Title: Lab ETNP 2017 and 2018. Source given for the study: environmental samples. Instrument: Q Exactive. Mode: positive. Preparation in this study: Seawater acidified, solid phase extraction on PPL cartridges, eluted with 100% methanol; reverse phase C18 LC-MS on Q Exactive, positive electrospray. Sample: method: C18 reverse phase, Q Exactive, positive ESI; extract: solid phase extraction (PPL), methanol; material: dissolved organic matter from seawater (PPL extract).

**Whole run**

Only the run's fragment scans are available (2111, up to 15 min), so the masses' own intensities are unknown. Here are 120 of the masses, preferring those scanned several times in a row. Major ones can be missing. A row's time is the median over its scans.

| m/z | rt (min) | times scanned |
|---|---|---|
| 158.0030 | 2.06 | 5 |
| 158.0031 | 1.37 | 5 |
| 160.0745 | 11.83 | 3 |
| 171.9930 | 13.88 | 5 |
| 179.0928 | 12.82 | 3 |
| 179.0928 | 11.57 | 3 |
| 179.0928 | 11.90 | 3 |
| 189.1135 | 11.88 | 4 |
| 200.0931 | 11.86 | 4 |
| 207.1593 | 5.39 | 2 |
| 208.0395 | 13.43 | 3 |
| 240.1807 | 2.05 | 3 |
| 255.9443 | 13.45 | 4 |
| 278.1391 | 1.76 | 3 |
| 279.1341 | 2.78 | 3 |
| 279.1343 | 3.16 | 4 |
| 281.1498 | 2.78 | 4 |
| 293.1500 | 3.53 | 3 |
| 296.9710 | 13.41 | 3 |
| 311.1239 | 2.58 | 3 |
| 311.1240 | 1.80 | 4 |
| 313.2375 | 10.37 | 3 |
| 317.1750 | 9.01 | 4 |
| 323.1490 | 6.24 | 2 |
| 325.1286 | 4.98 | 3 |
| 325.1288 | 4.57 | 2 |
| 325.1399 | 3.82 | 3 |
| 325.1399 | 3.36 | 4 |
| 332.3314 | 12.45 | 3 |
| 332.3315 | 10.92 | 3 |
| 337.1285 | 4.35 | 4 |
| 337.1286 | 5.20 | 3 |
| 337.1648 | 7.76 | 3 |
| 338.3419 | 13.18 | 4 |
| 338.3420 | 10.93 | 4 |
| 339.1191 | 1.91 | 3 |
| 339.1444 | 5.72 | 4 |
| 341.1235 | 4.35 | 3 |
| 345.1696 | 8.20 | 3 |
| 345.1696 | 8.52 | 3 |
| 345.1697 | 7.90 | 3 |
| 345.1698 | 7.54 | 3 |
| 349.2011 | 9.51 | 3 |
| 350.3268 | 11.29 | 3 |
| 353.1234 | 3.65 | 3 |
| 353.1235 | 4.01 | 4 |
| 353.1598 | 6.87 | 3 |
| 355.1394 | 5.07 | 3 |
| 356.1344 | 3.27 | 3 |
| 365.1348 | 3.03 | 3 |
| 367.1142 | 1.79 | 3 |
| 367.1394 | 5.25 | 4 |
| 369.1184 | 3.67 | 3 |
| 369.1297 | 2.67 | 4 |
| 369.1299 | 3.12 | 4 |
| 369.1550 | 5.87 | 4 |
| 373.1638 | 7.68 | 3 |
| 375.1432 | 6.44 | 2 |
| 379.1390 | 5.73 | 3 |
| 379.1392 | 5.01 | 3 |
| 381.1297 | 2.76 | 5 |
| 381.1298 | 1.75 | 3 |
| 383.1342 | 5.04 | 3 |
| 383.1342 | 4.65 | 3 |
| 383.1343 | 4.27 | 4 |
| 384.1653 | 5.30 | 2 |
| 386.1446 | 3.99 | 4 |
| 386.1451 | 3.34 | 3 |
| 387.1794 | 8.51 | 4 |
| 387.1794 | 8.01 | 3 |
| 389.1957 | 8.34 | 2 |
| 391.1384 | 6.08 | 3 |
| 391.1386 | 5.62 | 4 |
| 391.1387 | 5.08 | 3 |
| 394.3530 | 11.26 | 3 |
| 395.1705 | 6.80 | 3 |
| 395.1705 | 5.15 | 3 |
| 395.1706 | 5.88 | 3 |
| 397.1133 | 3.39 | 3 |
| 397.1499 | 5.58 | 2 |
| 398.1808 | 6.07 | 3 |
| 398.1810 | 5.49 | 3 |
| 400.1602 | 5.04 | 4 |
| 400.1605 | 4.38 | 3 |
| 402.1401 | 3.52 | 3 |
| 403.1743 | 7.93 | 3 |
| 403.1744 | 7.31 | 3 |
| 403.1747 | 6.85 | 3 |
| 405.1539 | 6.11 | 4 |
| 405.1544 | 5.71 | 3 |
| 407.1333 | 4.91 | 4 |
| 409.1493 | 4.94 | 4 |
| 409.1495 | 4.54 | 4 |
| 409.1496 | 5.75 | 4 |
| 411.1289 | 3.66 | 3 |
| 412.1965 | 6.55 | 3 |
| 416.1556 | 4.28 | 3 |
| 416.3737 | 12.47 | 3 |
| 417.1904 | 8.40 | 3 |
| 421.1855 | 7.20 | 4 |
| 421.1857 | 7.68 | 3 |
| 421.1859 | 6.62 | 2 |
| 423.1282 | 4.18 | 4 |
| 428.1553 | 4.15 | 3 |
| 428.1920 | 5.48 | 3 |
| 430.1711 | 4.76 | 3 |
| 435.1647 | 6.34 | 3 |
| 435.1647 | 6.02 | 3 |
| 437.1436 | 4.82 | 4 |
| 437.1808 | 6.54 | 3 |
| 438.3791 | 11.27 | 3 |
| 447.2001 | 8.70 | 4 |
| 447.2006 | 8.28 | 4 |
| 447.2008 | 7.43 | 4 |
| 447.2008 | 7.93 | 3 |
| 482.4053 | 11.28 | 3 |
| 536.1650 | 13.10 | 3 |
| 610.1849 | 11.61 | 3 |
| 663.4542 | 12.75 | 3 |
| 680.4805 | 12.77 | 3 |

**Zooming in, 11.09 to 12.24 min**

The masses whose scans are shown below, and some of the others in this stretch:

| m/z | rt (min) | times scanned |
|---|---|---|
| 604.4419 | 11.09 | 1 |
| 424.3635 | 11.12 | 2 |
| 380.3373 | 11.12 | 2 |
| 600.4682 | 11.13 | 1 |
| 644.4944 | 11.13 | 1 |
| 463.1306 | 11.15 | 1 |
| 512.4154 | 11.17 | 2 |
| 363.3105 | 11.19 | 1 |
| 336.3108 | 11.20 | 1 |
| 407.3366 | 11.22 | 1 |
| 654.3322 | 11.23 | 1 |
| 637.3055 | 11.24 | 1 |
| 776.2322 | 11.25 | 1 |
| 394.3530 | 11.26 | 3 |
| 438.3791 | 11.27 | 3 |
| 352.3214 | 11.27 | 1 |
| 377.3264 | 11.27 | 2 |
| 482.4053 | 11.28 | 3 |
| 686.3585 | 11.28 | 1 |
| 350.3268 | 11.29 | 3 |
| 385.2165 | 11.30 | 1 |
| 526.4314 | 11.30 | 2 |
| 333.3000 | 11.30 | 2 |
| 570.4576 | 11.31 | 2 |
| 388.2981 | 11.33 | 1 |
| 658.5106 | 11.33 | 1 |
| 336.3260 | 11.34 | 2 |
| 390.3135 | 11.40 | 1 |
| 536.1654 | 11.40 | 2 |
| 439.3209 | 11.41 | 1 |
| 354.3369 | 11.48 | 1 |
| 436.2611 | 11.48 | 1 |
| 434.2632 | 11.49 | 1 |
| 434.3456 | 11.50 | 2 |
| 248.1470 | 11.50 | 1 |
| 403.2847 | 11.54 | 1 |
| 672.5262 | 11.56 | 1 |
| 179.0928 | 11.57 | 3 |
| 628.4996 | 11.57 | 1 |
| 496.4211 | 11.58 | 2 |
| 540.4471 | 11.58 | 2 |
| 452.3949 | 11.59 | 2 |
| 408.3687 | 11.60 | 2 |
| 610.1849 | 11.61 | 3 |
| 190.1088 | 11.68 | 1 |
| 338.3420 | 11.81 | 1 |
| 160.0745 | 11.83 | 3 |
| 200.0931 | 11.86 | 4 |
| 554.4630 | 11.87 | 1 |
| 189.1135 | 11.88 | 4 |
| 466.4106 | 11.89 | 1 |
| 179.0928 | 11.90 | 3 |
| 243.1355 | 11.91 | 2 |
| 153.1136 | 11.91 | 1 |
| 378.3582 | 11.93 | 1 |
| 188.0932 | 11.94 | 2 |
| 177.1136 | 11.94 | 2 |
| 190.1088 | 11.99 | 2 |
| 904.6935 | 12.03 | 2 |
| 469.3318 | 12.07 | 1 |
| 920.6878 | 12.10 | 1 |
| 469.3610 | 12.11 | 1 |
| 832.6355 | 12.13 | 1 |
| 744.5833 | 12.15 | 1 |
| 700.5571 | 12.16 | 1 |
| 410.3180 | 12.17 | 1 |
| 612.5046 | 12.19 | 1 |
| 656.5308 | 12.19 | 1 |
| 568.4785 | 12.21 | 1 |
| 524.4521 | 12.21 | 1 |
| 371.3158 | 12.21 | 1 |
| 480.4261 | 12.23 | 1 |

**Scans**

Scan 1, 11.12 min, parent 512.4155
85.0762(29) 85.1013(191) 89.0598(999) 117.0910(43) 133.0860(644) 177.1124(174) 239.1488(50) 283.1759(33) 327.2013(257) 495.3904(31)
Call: [M+NH4]+ of C26H54O8; probably Dodecylheptaglycol, CCCCCCCCCCCCOCCOCCOCCOCCOCCOCCOCCO or a near isomer. Estimated probability 0.70. Likely class: Organooxygen compounds.
Assigned peaks: 85.1013 C6H13+; 89.0598 C4H9O2+; 117.0910 C6H13O2+; 133.0860 C6H13O3+; 177.1124 C8H17O4+; 239.1488 C10H23O6+; 327.2013 C14H31O8+

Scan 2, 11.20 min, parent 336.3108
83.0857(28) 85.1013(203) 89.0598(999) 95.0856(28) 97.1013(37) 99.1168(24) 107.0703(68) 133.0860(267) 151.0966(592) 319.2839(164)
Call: [M+NH4]+ of C18H38O4; probably Triethylene Glycol Monododecyl Ether, CCCCCCCCCCCCOCCOCCOCCO or a near isomer. Estimated probability 0.72. Likely class: Organooxygen compounds.
Assigned peaks: 85.1013 C6H13+; 107.0703 C4H11O3+; 151.0966 C6H15O4+; 319.2839 C18H39O4+

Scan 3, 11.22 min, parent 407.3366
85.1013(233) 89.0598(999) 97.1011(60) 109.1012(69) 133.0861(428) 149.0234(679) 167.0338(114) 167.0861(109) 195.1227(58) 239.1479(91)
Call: Tentatively Laureth-5, CCCCCCCCCCCCOCCOCCOCCOCCOCCO or a related isomer (C22H46O6, [M+H]+). Estimated probability 0.60. Likely class: Organooxygen compounds.
Assigned peaks: 85.1013 C6H13+; 97.1011 C7H13+; 109.1012 C8H13+; 195.1227 C8H19O5+
Possible structures for C22H46O6 [M+H]+ (probability): Laureth-5, CCCCCCCCCCCCOCCOCCOCCOCCOCCO, p=0.28; CCCCCCCCC(C)CCOCCOCCOCCOCCOCCO, p=0.04; something else, p=0.68

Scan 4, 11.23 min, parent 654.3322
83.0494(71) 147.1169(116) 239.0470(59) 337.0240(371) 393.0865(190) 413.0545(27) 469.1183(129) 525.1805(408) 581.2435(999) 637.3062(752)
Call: [M+NH4]+ of C33H50O8P2; best candidate, uncertain: CC(C)(C)c1ccc(OP2(=O)OCC3(CO2)COP(=O)(Oc2ccc(C(C)(C)C)cc2C(C)(C)C)OC3)c(C(C)(C)C)c1. Estimated probability 0.66. Likely class: Organic phosphoric acids and derivatives.
Assigned peaks: 83.0494 C5H7O+; 147.1169 C11H15+; 239.0470 C11H12O4P+; 337.0240 C11H15O8P2+; 393.0865 C15H23O8P2+; 469.1183 C21H27O8P2+; 525.1805 C25H35O8P2+; 581.2435 C29H43O8P2+; 637.3062 C33H51O8P2+
Possible structures for C33H50O8P2 [M+NH4]+ (probability): CC(C)(C)c1ccc(OP2(=O)OCC3(CO2)COP(=O)(Oc2ccc(C(C)(C)C)cc2C(C)(C)C)OC3)c(C(C)(C)C)c1, p=0.66; something else, p=0.34

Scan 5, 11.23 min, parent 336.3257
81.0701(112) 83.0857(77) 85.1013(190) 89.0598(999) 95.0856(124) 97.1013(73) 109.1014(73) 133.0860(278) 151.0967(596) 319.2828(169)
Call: Tentative composition C22H42NO+. Another ion of the same compound would help confirm this. Much of the strong signal is not assigned to this ion.

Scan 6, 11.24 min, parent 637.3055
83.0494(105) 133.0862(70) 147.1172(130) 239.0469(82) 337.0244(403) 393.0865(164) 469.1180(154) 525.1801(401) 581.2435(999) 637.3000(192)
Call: Appears at about the same time as scan 4, and together they fit one molecule, C33H50O8P2, as [M+NH4]+ there and [M+H]+ here. [M+H]+ of C33H50O8P2; best candidate, uncertain: CC(C)(C)c1ccc(OP2(=O)OCC3(CO2)COP(=O)(Oc2ccc(C(C)(C)C)cc2C(C)(C)C)OC3)c(C(C)(C)C)c1. Estimated probability 0.64.
Assigned peaks: 83.0494 C5H7O+; 147.1172 C11H15+; 239.0469 C11H12O4P+; 337.0244 C11H15O8P2+; 393.0865 C15H23O8P2+; 469.1180 C21H27O8P2+; 525.1801 C25H35O8P2+; 581.2435 C29H43O8P2+; 637.3000 precursor
Possible structures for C33H50O8P2 [M+H]+ (probability): CC(C)(C)c1ccc(OP2(=O)OCC3(CO2)COP(=O)(Oc2ccc(C(C)(C)C)cc2C(C)(C)C)OC3)c(C(C)(C)C)c1, p=0.64; something else, p=0.36

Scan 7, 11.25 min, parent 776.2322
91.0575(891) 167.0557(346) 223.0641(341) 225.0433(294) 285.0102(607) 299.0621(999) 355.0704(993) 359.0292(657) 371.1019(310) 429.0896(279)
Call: Likely siloxane background ion. Estimated probability 0.95.

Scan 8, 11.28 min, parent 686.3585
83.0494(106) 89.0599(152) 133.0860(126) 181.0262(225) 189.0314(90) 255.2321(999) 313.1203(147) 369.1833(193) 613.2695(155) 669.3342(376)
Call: Likely formula C34H54O9P2 ([M+NH4]+, ion C34H58NO9P2+). This scan alone may not settle the call. Estimated probability 0.73.
Assigned peaks: 83.0494 C5H7O+; 181.0262 C5H10O5P+; 189.0314 C7H10O4P+; 255.2321 C16H31O2+; 313.1203 C15H22O5P+; 369.1833 C19H30O5P+; 613.2695 C30H47O9P2+; 669.3342 C34H55O9P2+

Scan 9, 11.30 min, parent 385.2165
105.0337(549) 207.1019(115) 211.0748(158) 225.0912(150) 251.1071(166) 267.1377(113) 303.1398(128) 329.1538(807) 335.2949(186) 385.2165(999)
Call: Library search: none. Candidate ion formulas, none certain: C27H29O2+, score 0.37. Losses from the precursor: C4H8 to 329.1538.

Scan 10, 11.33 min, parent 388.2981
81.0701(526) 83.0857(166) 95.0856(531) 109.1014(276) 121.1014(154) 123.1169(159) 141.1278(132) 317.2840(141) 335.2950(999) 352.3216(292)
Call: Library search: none. Formula: undetermined. Losses from the precursor: HCl to 352.3216. By mass alone: 141.1278 C9H17O+, 123.1169 C9H15+, 121.1014 C9H13+, 109.1014 C8H13+, 95.0856 C7H11+, 83.0857 C6H11+, 81.0701 C6H9+.

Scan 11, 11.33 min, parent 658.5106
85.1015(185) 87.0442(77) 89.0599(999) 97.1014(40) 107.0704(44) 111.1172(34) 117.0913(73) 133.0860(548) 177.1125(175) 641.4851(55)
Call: Tentatively C13-Alcohol-10-ethoxylate, CCCCCCCCCCCCCOCCOCCOCCOCCOCCOCCOCCOCCOCCOCCO or a related isomer (C33H68O11, [M+NH4]+). Estimated probability 0.52. Likely class: Organooxygen compounds.
Assigned peaks: 85.1015 C6H13+; 87.0442 C4H7O2+; 89.0599 C4H9O2+; 97.1014 C7H13+; 107.0704 C4H11O3+; 117.0913 C6H13O2+; 133.0860 C6H13O3+; 177.1125 C8H17O4+; 641.4851 C33H69O11+
Possible structures for C33H68O11 [M+NH4]+ (probability): C13-Alcohol-10-ethoxylate, CCCCCCCCCCCCCOCCOCCOCCOCCOCCOCCOCCOCCOCCOCCO, p=0.41; CC(C)CCCCCCCCCCOCCOCCOCCOCCOCCOCCOCCOCCOCCOCCO, p=0.05; something else, p=0.54

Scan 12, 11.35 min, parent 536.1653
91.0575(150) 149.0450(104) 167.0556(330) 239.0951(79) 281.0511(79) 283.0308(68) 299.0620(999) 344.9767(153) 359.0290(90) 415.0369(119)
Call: Likely siloxane background ion. Estimated probability 0.95.

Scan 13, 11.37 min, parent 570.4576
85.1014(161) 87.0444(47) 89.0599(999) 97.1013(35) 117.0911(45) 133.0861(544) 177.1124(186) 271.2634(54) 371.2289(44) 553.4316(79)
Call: Likely formula C29H60O9 ([M+NH4]+, ion C29H64NO9+). Estimated probability 0.97. Likely class: Organooxygen compounds.
Assigned peaks: 85.1014 C6H13+; 87.0444 C4H7O2+; 89.0599 C4H9O2+; 117.0911 C6H13O2+; 133.0861 C6H13O3+; 177.1124 C8H17O4+; 271.2634 C17H35O2+; 371.2289 C16H35O9+; 553.4316 C29H61O9+
Possible structures for C29H60O9 [M+NH4]+ (probability): CCCCCCCCCCCCCOCCOCCOCCOCCOCCOCCOCCOCCO, p=0.24; CCCCCCCCCCCCOCCOCCOCCOCCOCCOCCOCCOCCOC, p=0.04; CC(C)CCCCCCCCCCOCCOCCOCCOCCOCCOCCOCCOCCO, p=0.03; something else, p=0.69

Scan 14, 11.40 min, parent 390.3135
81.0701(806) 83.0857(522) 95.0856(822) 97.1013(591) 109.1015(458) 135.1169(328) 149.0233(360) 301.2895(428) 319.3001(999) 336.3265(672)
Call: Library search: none. Formula: undetermined. By mass alone: 135.1169 C10H15+, 109.1015 C8H13+, 97.1013 C7H13+, 95.0856 C7H11+, 83.0857 C6H11+, 81.0701 C6H9+.

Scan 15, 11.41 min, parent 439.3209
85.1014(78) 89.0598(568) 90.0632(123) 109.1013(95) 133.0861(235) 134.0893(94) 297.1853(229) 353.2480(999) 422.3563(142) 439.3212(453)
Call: Tentative composition C29H43O3+. Estimated probability 0.65.
Assigned peaks: 85.1014 C6H13+; 109.1013 C8H13+; 297.1853 C20H25O2+; 353.2480 C24H33O2+; 439.3212 precursor

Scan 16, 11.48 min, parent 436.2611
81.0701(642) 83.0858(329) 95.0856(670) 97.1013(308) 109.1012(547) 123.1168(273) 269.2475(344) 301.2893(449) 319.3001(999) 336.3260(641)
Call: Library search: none. Candidate ion formulas, none certain: C24H39NO4P+, score 0.22. By mass alone: 123.1168 C9H15+, 109.1012 C8H13+, 97.1013 C7H13+, 95.0856 C7H11+, 83.0858 C6H11+, 81.0701 C6H9+.

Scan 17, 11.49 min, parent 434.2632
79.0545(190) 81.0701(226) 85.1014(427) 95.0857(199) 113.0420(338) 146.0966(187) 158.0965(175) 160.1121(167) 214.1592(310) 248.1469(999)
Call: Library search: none. Candidate ion formulas, none certain: C27H36N3S+, score 0.52. Top candidate: [M+H]+ of C27H35N3S. Under C27H36N3S+: peaks explained: 248.1469 C15H22NS+, 214.1592 C15H20N+, 160.1121 C11H14N+, 158.0965 C11H12N+, 146.0966 C10H12N+, 113.0420 C6H9S+, 95.0857 C7H11+, 85.1014 C6H13+, 81.0701 C6H9+, 79.0545 C6H7+.

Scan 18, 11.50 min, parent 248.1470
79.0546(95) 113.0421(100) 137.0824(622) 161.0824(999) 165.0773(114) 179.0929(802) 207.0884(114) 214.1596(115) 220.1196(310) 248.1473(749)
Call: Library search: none. Formula: undetermined. Losses from the precursor: H2S to 214.1596. By mass alone: 137.0824 C6H9N4+, 79.0546 C6H7+.

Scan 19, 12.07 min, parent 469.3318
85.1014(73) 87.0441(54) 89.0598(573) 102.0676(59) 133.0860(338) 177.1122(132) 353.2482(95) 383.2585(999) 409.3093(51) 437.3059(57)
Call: Tentative composition C30H45O4+. Estimated probability 0.84.
Assigned peaks: 85.1014 C6H13+; 87.0441 C4H7O2+; 353.2482 C24H33O2+; 383.2585 C25H35O3+; 409.3093 C28H41O2+; 437.3059 C29H41O3+

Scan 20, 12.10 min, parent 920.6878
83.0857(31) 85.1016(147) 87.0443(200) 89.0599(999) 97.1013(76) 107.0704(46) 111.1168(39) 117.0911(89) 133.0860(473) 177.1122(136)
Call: Tentatively CCCCCCCCCCCCCCCCOCCOCCOCCOCCOCCOCCOCCOCCOCCOCCOCCOCCOCCOCCOCCO or a related isomer (C46H94O16, [M+NH4]+). Estimated probability 0.51. Likely class: Organooxygen compounds.
Assigned peaks: 85.1016 C6H13+; 87.0443 C4H7O2+; 89.0599 C4H9O2+; 97.1013 C7H13+; 107.0704 C4H11O3+; 117.0911 C6H13O2+; 133.0860 C6H13O3+; 177.1122 C8H17O4+
Possible structures for C46H94O16 [M+NH4]+ (probability): CCCCCCCCCCCCCCCCOCCOCCOCCOCCOCCOCCOCCOCCOCCOCCOCCOCCOCCOCCOCCO, p=0.37; something else, p=0.63

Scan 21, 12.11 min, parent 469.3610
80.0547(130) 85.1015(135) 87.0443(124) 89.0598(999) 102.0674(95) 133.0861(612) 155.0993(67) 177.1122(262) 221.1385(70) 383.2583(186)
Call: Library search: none. Formula: undetermined. By mass alone: 133.0861 C6H13O3+, 89.0598 C4H9O2+, 87.0443 C4H7O2+, 85.1015 C6H13+.

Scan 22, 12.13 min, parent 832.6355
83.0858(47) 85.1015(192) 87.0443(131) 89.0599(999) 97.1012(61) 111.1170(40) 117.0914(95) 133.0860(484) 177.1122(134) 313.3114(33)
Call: Tentatively CCCCCCCCCCCCCCCCOCCOCCOCCOCCOCCOCCOCCOCCOCCOCCOCCOCCOCCO or a related isomer (C42H86O14, [M+NH4]+). Estimated probability 0.52. Likely class: Organooxygen compounds.
Assigned peaks: 83.0858 C6H11+; 85.1015 C6H13+; 87.0443 C4H7O2+; 89.0599 C4H9O2+; 97.1012 C7H13+; 111.1170 C8H15+; 117.0914 C6H13O2+; 133.0860 C6H13O3+; 177.1122 C8H17O4+

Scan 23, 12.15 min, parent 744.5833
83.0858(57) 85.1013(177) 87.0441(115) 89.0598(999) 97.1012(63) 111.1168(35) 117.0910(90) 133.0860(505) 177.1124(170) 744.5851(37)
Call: Tentatively CCCCCCCCCCCCCCCCOCCOCCOCCOCCOCCOCCOCCOCCOCCOCCOCCO or a related isomer (C38H78O12, [M+NH4]+). Estimated probability 0.63. Likely class: Organooxygen compounds.
Assigned peaks: 83.0858 C6H11+; 85.1013 C6H13+; 87.0441 C4H7O2+; 89.0598 C4H9O2+; 97.1012 C7H13+; 117.0910 C6H13O2+; 133.0860 C6H13O3+; 177.1124 C8H17O4+; 744.5851 precursor

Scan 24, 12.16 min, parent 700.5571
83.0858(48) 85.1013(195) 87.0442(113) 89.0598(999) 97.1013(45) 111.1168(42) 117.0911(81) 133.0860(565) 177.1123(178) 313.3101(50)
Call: Tentatively CCCCCCCCCCCCCCCCOCCOCCOCCOCCOCCOCCOCCOCCOCCOCCO or a related isomer (C36H74O11, [M+NH4]+). Estimated probability 0.51. Likely class: Organooxygen compounds.
Assigned peaks: 83.0858 C6H11+; 85.1013 C6H13+; 87.0442 C4H7O2+; 89.0598 C4H9O2+; 97.1013 C7H13+; 111.1168 C8H15+; 117.0911 C6H13O2+; 133.0860 C6H13O3+; 177.1123 C8H17O4+; 313.3101 C20H41O2+

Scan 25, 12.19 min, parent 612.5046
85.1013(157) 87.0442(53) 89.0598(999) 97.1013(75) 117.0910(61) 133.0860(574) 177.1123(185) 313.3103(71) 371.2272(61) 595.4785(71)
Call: Tentatively CCCCCCCCCCCCCCCCOCCOCCOCCOCCOCCOCCOCCOCCO or a related isomer (C32H66O9, [M+NH4]+). Estimated probability 0.54. Likely class: Organooxygen compounds.
Assigned peaks: 85.1013 C6H13+; 87.0442 C4H7O2+; 97.1013 C7H13+; 117.0910 C6H13O2+; 313.3103 C20H41O2+; 371.2272 C16H35O9+; 595.4785 C32H67O9+

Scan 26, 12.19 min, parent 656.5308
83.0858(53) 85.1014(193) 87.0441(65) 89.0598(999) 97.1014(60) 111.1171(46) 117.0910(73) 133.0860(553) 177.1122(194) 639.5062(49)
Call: Tentatively CCCCCCCCCCCCCCCCOCCOCCOCCOCCOCCOCCOCCOCCOCCO or a related isomer (C34H70O10, [M+NH4]+). Estimated probability 0.67. Likely class: Organooxygen compounds.
Assigned peaks: 83.0858 C6H11+; 85.1014 C6H13+; 87.0441 C4H7O2+; 97.1014 C7H13+; 111.1171 C8H15+; 117.0910 C6H13O2+; 639.5062 C34H71O10+

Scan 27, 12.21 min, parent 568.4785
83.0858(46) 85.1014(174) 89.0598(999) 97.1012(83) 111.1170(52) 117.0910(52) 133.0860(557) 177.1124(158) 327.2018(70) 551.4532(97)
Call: Tentatively CCCCCCCCCCCCCCCCOCCOCCOCCOCCOCCOCCOCCO or a related isomer (C30H62O8, [M+NH4]+). Estimated probability 0.70. Likely class: Organooxygen compounds.
Assigned peaks: 83.0858 C6H11+; 85.1014 C6H13+; 97.1012 C7H13+; 111.1170 C8H15+; 117.0910 C6H13O2+; 327.2018 C14H31O8+; 551.4532 C30H63O8+

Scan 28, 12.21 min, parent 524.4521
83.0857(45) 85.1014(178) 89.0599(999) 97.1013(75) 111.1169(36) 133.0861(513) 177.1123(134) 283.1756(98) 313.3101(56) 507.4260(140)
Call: Tentatively CCCCCCCCCCCCCCCCOCCOCCOCCOCCOCCOCCO or a related isomer (C28H58O7, [M+NH4]+). Estimated probability 0.57. Likely class: Organooxygen compounds.
Assigned peaks: 83.0857 C6H11+; 85.1014 C6H13+; 97.1013 C7H13+; 283.1756 C12H27O7+; 507.4260 C28H59O7+

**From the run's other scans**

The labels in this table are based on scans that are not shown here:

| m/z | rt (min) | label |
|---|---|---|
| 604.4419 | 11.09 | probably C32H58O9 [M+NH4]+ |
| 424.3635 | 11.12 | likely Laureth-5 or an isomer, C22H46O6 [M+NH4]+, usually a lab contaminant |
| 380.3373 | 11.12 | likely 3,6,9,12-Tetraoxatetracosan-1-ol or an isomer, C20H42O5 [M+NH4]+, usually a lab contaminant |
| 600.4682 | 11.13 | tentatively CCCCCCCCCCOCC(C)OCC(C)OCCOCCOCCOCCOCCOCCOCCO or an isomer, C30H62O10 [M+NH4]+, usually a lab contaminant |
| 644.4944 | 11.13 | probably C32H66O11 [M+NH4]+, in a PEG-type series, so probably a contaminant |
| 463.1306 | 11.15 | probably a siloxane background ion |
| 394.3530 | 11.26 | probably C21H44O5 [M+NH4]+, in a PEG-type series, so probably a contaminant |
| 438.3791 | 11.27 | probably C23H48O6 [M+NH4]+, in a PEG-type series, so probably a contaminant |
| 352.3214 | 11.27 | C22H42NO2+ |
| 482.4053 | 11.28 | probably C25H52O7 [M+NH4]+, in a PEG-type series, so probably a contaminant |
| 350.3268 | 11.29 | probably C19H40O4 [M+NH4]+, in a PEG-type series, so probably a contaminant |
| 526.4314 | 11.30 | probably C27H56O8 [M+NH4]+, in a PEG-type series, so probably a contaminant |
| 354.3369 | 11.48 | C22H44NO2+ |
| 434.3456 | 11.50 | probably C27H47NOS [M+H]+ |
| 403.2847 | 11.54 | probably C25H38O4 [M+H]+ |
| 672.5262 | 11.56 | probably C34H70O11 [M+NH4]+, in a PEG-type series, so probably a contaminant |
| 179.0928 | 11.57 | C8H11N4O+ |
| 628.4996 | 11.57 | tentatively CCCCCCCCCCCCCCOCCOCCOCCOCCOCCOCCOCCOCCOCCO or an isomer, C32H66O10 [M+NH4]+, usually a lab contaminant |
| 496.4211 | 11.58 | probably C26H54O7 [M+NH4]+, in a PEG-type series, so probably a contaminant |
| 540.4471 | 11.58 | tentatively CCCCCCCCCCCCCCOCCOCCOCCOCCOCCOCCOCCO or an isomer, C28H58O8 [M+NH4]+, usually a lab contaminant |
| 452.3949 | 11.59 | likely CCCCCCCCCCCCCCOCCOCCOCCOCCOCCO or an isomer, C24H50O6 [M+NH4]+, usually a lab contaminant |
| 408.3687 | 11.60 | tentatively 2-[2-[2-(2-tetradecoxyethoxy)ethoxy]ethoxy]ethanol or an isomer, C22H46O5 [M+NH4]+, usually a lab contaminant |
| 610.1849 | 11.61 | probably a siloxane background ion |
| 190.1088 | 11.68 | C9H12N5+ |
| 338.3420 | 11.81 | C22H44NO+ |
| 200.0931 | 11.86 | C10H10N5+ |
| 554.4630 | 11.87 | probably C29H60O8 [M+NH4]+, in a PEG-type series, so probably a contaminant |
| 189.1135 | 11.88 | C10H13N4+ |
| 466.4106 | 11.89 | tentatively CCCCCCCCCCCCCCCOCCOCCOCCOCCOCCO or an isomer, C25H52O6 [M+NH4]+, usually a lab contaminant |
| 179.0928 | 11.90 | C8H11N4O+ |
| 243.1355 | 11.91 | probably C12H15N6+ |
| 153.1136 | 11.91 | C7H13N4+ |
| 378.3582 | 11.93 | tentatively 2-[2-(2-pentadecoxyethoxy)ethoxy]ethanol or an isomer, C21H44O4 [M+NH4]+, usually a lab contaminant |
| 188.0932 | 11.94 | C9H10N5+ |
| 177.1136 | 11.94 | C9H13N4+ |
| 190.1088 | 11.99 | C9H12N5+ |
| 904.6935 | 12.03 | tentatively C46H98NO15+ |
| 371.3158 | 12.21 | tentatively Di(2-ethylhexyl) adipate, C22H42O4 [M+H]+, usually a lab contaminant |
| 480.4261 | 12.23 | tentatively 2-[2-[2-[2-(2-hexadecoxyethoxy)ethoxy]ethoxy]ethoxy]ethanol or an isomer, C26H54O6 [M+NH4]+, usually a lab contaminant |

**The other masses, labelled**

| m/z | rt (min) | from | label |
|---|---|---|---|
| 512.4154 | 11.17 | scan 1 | likely Dodecylheptaglycol or an isomer, C26H54O8 [M+NH4]+, usually a lab contaminant |
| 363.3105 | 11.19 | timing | probably [M+H]+ of the molecule that gives 380.3373 (likely 3,6,9,12-Tetraoxatetracosan-1-ol or an isomer), usually a lab contaminant |
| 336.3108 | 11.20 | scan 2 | likely Triethylene Glycol Monododecyl Ether or an isomer, C18H38O4 [M+NH4]+, usually a lab contaminant |
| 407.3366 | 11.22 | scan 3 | tentatively Laureth-5 or an isomer, C22H46O6 [M+H]+, usually a lab contaminant |
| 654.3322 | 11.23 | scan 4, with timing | probably [M+NH4]+ of the molecule that gives 637.3055 (C33H50O8P2), usually a lab contaminant |
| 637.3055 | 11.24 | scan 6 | tentatively CC(C)(C)c1ccc(OP2(=O)OCC3(CO2)COP(=O)(Oc2ccc(C(C)(C)C)cc2C(C)(C)C)OC3)c(C(C)(C)C)c1, C33H50O8P2 [M+H]+, usually a lab contaminant |
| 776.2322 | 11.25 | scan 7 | probably a siloxane background ion |
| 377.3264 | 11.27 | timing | probably [M+H]+ of the molecule that gives 394.3530 (C21H44O5), in a PEG-type series, so probably a contaminant |
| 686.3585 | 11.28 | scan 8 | probably C34H54O9P2 [M+NH4]+ |
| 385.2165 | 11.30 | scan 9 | unknown |
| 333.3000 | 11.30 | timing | probably [M+H]+ of the molecule that gives 350.3268 (C19H40O4), in a PEG-type series, so probably a contaminant |
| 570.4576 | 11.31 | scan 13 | probably C29H60O9 [M+NH4]+, in a PEG-type series, so probably a contaminant |
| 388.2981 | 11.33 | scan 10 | unknown |
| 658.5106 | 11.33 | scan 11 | tentatively C13-Alcohol-10-ethoxylate or an isomer, C33H68O11 [M+NH4]+, usually a lab contaminant |
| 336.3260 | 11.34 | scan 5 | tentatively C22H42NO+ (the spectrum may be mixed) |
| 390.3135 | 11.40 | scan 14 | unknown |
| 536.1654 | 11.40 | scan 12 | probably a siloxane background ion |
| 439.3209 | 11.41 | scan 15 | tentatively C29H43O3+ |
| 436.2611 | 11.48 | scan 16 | unknown |
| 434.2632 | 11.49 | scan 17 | unknown |
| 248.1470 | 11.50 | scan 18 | unknown |
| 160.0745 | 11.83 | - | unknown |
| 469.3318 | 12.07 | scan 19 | tentatively C30H45O4+ |
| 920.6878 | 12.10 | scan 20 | tentatively CCCCCCCCCCCCCCCCOCCOCCOCCOCCOCCOCCOCCOCCOCCOCCOCCOCCOCCOCCOCCO or an isomer, C46H94O16 [M+NH4]+, usually a lab contaminant |
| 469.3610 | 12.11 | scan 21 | unknown |
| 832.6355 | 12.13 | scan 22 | tentatively CCCCCCCCCCCCCCCCOCCOCCOCCOCCOCCOCCOCCOCCOCCOCCOCCOCCOCCO or an isomer, C42H86O14 [M+NH4]+, usually a lab contaminant |
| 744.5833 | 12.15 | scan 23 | tentatively CCCCCCCCCCCCCCCCOCCOCCOCCOCCOCCOCCOCCOCCOCCOCCOCCO or an isomer, C38H78O12 [M+NH4]+, usually a lab contaminant |
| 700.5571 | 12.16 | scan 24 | tentatively CCCCCCCCCCCCCCCCOCCOCCOCCOCCOCCOCCOCCOCCOCCOCCO or an isomer, C36H74O11 [M+NH4]+, usually a lab contaminant |
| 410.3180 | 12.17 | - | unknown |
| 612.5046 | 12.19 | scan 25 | tentatively CCCCCCCCCCCCCCCCOCCOCCOCCOCCOCCOCCOCCOCCO or an isomer, C32H66O9 [M+NH4]+, usually a lab contaminant |
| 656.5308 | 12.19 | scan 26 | tentatively CCCCCCCCCCCCCCCCOCCOCCOCCOCCOCCOCCOCCOCCOCCO or an isomer, C34H70O10 [M+NH4]+, usually a lab contaminant |
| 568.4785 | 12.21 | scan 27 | tentatively CCCCCCCCCCCCCCCCOCCOCCOCCOCCOCCOCCOCCO or an isomer, C30H62O8 [M+NH4]+, usually a lab contaminant |
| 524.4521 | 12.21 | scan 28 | tentatively CCCCCCCCCCCCCCCCOCCOCCOCCOCCOCCOCCO or an isomer, C28H58O7 [M+NH4]+, usually a lab contaminant |

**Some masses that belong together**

- At 11.12 min, 2 masses probably come from one molecule, likely 3,6,9,12-Tetraoxatetracosan-1-ol or an isomer (C20H42O5), usually a lab contaminant: 380.3373 [M+NH4]+ and 363.3105 [M+H]+.
- At 11.24 min, 2 masses probably come from one molecule, tentatively CC(C)(C)c1ccc(OP2(=O)OCC3(CO2)COP(=O)(Oc2ccc(C(C)(C)C)cc2C(C)(C)C)OC3)c(C(C)(C)C)c1 (C33H50O8P2), usually a lab contaminant: 637.3055 [M+H]+ and 654.3322 [M+NH4]+.
- At 11.26 min, 2 masses probably come from one molecule, C21H44O5, in a PEG-type series, so probably a contaminant: 394.3530 [M+NH4]+ and 377.3264 [M+H]+.
- At 11.29 min, 2 masses probably come from one molecule, C19H40O4, in a PEG-type series, so probably a contaminant: 350.3268 [M+NH4]+ and 333.3000 [M+H]+.